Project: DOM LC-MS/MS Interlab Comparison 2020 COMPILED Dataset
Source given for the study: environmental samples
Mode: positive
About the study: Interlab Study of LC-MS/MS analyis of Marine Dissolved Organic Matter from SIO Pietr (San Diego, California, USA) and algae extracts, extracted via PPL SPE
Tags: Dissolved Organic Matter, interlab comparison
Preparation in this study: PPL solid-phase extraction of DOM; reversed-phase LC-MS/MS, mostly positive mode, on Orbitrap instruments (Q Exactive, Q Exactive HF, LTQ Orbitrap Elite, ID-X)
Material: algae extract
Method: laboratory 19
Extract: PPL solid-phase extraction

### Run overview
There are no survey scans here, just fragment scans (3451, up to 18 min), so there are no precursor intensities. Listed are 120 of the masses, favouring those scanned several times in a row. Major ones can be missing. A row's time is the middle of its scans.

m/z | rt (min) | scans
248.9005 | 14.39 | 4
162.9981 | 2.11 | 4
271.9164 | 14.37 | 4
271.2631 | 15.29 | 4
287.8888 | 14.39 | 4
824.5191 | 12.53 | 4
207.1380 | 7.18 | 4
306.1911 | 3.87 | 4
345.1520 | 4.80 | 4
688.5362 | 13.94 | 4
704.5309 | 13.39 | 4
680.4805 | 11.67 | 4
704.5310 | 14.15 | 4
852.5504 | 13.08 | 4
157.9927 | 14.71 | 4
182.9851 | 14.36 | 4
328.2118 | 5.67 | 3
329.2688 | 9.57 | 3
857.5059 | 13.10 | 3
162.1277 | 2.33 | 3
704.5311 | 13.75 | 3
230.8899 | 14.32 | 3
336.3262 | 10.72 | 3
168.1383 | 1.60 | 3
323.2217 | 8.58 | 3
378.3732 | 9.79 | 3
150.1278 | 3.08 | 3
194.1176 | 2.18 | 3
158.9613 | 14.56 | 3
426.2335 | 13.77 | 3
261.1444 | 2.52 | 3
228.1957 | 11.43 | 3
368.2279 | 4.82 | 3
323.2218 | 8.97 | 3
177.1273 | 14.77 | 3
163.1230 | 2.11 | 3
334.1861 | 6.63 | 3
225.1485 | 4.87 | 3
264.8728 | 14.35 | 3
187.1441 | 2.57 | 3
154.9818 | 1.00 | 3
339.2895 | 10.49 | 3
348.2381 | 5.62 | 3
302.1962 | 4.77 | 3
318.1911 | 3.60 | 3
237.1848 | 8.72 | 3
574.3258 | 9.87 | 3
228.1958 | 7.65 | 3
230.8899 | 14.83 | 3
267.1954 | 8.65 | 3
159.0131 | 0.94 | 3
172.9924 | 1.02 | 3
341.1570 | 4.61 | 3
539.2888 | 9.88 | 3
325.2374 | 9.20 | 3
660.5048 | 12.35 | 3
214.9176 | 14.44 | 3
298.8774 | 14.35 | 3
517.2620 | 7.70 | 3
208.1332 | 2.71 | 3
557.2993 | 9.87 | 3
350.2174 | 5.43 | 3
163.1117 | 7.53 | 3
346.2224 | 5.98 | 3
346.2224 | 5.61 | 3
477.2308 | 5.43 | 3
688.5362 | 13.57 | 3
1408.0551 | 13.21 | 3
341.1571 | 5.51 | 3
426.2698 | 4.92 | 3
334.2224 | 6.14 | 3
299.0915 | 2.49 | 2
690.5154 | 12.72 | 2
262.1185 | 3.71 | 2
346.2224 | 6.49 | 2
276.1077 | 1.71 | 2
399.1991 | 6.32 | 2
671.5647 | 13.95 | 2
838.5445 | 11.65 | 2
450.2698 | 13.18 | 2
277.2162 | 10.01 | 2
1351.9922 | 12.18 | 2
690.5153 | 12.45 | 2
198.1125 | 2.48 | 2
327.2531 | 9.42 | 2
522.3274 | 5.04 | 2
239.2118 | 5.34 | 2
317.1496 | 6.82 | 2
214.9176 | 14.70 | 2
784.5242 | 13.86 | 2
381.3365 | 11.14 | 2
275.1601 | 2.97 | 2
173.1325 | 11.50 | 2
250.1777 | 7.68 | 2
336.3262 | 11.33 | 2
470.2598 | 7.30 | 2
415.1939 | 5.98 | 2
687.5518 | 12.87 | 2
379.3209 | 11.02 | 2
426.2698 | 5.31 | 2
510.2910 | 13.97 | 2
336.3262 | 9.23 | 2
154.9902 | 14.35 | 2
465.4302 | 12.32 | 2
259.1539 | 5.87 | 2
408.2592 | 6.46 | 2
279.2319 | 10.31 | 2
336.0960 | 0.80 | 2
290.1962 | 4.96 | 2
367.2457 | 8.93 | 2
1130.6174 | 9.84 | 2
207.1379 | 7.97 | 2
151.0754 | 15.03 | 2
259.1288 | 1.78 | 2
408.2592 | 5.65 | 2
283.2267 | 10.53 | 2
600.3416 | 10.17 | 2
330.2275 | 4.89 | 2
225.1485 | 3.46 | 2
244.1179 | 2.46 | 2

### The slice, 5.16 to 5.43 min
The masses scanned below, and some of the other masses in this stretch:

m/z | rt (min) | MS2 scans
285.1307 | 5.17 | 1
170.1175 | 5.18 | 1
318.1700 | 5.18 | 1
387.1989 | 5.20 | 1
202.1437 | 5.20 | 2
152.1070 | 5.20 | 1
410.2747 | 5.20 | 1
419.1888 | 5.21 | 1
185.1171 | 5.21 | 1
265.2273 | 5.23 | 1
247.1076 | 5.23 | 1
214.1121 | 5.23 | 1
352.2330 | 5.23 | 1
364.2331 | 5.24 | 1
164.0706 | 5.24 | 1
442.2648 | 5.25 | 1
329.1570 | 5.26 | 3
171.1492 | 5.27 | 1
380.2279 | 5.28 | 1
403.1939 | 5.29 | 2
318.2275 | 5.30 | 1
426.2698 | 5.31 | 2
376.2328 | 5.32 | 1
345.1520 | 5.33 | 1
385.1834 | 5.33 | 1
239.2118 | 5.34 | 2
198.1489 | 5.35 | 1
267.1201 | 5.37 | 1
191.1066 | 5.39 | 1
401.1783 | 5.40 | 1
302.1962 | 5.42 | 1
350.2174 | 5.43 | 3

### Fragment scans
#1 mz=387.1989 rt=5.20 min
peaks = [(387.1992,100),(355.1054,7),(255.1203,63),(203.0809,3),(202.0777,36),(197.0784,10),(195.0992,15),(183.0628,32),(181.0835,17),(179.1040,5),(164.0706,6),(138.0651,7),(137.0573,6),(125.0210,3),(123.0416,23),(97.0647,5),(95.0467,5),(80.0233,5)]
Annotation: Peaks explained: 255.1203 C11H20NaO5+, 197.0784 C8H14NaO4+, 195.0992 C9H16NaO3+, 183.0628 C7H12NaO4+, 181.0835 C8H14NaO3+, 123.0416 C5H8NaO2+. Ion C17H32NaO8+, likely [M+Na]+ of C17H32O8; structure open.

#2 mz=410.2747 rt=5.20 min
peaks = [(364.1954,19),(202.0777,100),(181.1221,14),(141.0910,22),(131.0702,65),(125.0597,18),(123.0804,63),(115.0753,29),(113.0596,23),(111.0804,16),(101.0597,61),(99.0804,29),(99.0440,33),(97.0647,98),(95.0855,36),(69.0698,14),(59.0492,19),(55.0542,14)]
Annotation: Fragment formulas: 131.0702 C6H11O3+, 101.0597 C5H9O2+, 97.0647 C6H9O+. Ion C19H40NO8+, likely [M+NH4]+ of C19H36O8; structure open.

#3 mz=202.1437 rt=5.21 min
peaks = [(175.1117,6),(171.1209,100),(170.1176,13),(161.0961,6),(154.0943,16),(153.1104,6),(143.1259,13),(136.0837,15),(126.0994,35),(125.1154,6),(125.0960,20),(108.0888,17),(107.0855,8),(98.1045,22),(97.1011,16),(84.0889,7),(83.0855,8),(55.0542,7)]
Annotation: Losses from the precursor: CH4O to 170.1176. Peaks explained: 170.1176 C9H16NO2+, 107.0855 C8H11+, 97.1011 C7H13+, 83.0855 C6H11+. Composition C10H20NO3+; not identified further. Much of the strong signal is not assigned to this ion.

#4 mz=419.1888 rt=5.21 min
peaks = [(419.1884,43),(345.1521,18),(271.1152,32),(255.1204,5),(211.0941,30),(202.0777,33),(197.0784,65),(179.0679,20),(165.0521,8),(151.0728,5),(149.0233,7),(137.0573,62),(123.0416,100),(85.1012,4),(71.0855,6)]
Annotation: Tentative composition C17H32NaO10+. Another ion of the same compound would help confirm this.

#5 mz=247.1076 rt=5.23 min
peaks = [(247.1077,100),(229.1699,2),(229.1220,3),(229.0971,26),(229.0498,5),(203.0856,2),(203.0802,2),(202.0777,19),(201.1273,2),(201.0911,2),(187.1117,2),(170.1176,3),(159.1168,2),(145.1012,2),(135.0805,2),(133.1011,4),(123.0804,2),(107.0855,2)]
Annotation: Losses from the precursor: H2O to 229.0971. Fragments: 229.0971 C13H13N2O2+, 133.1011 C10H13+. Tentative composition C13H15N2O3+.

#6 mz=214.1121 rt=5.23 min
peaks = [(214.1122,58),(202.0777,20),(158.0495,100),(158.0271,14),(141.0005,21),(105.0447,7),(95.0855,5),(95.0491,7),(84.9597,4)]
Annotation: Losses from the precursor: C4H8 to 158.0495. Tentatively CSc1nc(N)nc(NC(C)(C)C)n1 or a related isomer (C8H15N5S, [M+H]+). Likely class: Triazines.
Possible structures for C8H15N5S [M+H]+ (probability):
- CSc1nc(N)nc(NC(C)(C)C)n1, p=32%
- something else, p=68%

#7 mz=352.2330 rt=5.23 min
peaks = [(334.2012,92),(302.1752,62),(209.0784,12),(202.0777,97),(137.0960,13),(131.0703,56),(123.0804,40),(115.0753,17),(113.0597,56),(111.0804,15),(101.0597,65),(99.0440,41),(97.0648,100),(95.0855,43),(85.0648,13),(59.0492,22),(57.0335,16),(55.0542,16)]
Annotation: Fragments: 101.0597 C5H9O2+, 97.0648 C6H9O+. Ion C16H34NO7+, likely [M+NH4]+ of C16H30O7; structure open. Likely class: Organooxygen compounds.

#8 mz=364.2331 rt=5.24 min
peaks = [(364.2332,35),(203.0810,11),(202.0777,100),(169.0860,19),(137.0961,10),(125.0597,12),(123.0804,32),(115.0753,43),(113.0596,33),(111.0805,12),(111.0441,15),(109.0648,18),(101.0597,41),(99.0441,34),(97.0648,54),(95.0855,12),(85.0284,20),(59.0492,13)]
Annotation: Assigned product ions: 115.0753 C6H11O2+, 101.0597 C5H9O2+, 99.0441 C5H7O2+, 97.0648 C6H9O+. Tentative composition C17H34NO7+.

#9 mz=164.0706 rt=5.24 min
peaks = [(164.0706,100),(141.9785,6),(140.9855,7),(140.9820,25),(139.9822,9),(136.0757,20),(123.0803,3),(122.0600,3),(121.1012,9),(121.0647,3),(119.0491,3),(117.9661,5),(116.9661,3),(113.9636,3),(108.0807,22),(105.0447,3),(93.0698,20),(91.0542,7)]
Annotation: Losses from the precursor: CO to 136.0757, C2H2O to 122.0600, HNCO to 121.0647, CH3NO to 119.0491. Peaks explained: 136.0757 C8H10NO+, 108.0807 C7H10N+, 93.0698 C7H9+. Composition C9H10NO2+; not identified further.

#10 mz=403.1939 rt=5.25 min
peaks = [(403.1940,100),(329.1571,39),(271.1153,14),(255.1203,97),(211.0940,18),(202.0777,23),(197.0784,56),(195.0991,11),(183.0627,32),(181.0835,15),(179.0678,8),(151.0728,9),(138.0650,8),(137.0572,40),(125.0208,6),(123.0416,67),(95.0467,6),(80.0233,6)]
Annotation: Assigned ions: 255.1203 C11H20NaO5+, 197.0784 C8H14NaO4+, 137.0572 C6H10NaO2+, 123.0416 C5H8NaO2+. Tentative composition C17H32NaO9+.

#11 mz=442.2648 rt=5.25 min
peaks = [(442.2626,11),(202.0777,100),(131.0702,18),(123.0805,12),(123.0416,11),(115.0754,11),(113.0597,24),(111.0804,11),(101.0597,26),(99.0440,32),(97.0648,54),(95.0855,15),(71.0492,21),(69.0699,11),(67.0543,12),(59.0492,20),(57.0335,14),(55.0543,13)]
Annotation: Fragment formulas: 99.0440 C5H7O2+, 97.0648 C6H9O+. Ion C19H40NO10+, likely [M+NH4]+ of C19H36O10; structure open.

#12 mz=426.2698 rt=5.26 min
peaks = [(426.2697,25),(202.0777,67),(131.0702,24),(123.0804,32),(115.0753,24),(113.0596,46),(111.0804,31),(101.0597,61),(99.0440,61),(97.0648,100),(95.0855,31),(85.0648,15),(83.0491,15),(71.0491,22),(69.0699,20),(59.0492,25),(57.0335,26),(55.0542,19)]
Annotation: Ion C19H40NO9+, likely [M+NH4]+ of C19H36O9; structure open.

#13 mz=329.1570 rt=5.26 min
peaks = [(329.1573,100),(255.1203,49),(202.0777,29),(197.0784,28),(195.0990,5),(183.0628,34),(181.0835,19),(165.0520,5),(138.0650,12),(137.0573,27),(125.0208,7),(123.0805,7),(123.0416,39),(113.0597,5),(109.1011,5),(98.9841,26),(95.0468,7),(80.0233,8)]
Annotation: Assigned product ions: 255.1203 C11H20NaO5+, 197.0784 C8H14NaO4+, 183.0628 C7H12NaO4+, 181.0835 C8H14NaO3+, 137.0573 C6H10NaO2+, 123.0416 C5H8NaO2+. Ion C14H26NaO7+, likely [M+Na]+ of C14H26O7; structure open.

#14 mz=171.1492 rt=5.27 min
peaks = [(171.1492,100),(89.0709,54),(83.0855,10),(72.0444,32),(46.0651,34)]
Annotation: Assigned product ions: 89.0709 C3H9N2O+, 83.0855 C6H11+, 72.0444 C3H6NO+, 46.0651 C2H8N+. C9H18N2O, seen as [M+H]+; assigned to 3-Cyclohexyl-1,1-dimethylurea, CN(C)C(=O)NC1CCCCC1. Likely class: Organic carbonic acids and derivatives.
Possible structures for C9H18N2O [M+H]+ (probability):
- 3-Cyclohexyl-1,1-dimethylurea, CN(C)C(=O)NC1CCCCC1, p=92%
- something else, p=8%

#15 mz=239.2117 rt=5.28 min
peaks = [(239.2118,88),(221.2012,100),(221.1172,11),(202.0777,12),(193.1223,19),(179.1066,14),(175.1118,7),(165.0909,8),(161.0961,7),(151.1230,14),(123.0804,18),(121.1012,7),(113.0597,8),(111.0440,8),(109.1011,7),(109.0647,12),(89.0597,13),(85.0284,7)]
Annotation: Losses from the precursor: H2O to 221.2012. Assigned product ions: 221.2012 C14H25N2+, 151.1230 C9H15N2+, 109.0647 C7H9O+. Ion C14H27N2O+, likely [M+H]+ of C14H26N2O; structure open.

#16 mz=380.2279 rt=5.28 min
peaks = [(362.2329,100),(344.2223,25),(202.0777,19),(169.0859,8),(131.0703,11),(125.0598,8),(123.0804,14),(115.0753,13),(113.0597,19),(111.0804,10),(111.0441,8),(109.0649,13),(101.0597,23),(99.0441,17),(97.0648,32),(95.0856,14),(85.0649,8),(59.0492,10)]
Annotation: Ion C17H34NO8+, likely [M+NH4]+ of C17H30O8; structure open. A better scan would help confirm this.

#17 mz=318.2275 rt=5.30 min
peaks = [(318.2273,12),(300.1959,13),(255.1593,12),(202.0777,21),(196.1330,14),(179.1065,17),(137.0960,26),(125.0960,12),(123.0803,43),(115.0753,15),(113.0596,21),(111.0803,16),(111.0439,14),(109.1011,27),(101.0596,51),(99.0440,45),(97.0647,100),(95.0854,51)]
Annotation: Ion C16H32NO5+, likely [M+NH4]+ of C16H28O5; structure open. A better scan would help confirm this.

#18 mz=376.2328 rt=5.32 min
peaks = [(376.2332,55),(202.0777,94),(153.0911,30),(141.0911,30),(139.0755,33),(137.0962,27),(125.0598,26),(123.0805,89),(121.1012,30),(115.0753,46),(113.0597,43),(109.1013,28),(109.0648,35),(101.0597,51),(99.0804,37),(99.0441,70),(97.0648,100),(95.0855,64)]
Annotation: Assigned product ions: 99.0441 C5H7O2+, 97.0648 C6H9O+, 95.0855 C7H11+. Ion C18H34NO7+, likely [M+NH4]+ of C18H30O7; structure open.

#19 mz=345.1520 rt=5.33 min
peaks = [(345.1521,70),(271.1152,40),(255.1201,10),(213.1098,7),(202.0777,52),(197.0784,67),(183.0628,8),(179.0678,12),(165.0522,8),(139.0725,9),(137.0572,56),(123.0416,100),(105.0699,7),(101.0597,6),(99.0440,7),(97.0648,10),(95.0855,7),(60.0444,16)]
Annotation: Assigned ions: 271.1152 C11H20NaO6+, 197.0784 C8H14NaO4+, 179.0678 C8H12NaO3+, 137.0572 C6H10NaO2+, 123.0416 C5H8NaO2+, 97.0648 C6H9O+. Ion C14H26NaO8+, likely [M+Na]+ of C14H26O8; structure open.

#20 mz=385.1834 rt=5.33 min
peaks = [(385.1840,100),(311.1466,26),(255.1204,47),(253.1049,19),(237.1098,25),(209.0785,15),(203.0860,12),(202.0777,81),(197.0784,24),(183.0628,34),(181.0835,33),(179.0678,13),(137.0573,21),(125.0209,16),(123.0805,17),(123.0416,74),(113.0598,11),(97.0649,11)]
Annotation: Ion C17H30NaO8+, likely [M+Na]+ of C17H30O8; structure open. A better scan would help confirm this.

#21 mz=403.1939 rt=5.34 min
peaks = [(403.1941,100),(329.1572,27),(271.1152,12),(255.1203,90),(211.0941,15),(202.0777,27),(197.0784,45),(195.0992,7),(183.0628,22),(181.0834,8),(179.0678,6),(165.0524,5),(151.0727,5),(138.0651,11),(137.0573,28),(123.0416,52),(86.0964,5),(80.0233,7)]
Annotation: Assigned ions: 255.1203 C11H20NaO5+, 123.0416 C5H8NaO2+. Tentative composition C17H32NaO9+.

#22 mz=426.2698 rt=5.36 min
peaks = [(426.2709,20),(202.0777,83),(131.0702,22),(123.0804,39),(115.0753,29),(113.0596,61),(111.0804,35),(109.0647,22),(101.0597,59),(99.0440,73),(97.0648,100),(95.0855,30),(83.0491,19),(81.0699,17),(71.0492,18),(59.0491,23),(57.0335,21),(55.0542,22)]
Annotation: Assigned product ions: 113.0596 C6H9O2+, 111.0804 C7H11O+, 101.0597 C5H9O2+, 99.0440 C5H7O2+, 97.0648 C6H9O+, 95.0855 C7H11+. Ion C19H40NO9+, likely [M+NH4]+ of C19H36O9; structure open.

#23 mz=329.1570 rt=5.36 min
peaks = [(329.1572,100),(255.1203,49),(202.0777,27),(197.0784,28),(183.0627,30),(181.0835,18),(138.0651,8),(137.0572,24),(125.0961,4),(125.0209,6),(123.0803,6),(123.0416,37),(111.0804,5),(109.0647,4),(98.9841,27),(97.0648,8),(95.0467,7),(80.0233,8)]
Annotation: Fragments: 255.1203 C11H20NaO5+, 123.0416 C5H8NaO2+. Ion C14H26NaO7+, likely [M+Na]+ of C14H26O7; structure open.

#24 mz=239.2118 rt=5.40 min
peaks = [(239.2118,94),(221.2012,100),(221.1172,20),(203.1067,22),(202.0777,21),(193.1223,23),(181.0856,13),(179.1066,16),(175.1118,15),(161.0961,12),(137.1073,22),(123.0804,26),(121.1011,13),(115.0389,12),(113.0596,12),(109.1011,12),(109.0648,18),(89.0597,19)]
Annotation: Losses from the precursor: H2O to 221.2012. Fragments: 221.2012 C14H25N2+, 109.1011 C8H13+, 109.0648 C7H9O+. Ion C14H27N2O+, likely [M+H]+ of C14H26N2O; structure open.

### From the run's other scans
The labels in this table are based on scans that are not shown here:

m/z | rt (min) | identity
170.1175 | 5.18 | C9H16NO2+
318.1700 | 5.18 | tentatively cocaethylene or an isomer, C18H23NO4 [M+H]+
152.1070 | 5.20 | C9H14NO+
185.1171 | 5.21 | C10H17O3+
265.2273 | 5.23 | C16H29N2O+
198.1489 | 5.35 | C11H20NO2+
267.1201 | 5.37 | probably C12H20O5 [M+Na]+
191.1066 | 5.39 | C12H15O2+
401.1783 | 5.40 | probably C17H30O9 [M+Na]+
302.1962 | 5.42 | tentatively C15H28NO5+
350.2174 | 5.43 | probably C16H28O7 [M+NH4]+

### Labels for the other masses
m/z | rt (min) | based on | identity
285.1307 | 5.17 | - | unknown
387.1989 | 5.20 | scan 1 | probably C17H32O8 [M+Na]+
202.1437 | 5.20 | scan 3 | probably C10H20NO3+ (the spectrum may be mixed)
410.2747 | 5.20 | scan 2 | probably C19H36O8 [M+NH4]+
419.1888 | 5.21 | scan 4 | tentatively C17H32NaO10+
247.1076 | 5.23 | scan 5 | tentatively C13H15N2O3+
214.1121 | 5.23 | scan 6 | tentatively CSc1nc(N)nc(NC(C)(C)C)n1 or an isomer, C8H15N5S [M+H]+
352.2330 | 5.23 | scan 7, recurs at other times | probably C16H30O7 [M+NH4]+ (perhaps background, or a peak's tail)
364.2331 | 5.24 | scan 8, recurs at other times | tentatively C17H34NO7+ (perhaps background, or a peak's tail)
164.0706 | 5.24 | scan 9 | C9H10NO2+
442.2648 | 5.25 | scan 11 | probably C19H36O10 [M+NH4]+
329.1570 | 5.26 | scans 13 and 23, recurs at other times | probably C14H26O7 [M+Na]+ (perhaps background, or a peak's tail)
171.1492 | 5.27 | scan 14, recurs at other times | 3-Cyclohexyl-1,1-dimethylurea, C9H18N2O [M+H]+ (perhaps background, or a peak's tail)
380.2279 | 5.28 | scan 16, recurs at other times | probably C17H30O8 [M+NH4]+ (perhaps background, or a peak's tail)
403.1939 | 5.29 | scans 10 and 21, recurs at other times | tentatively C17H32NaO9+ (perhaps background, or a peak's tail)
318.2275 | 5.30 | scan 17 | probably C16H28O5 [M+NH4]+
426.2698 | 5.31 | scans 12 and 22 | probably C19H36O9 [M+NH4]+
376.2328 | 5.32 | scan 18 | probably C18H30O7 [M+NH4]+
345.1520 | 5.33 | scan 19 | probably C14H26O8 [M+Na]+
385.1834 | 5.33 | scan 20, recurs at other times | probably C17H30O8 [M+Na]+ (perhaps background, or a peak's tail)
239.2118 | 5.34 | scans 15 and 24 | probably C14H26N2O [M+H]+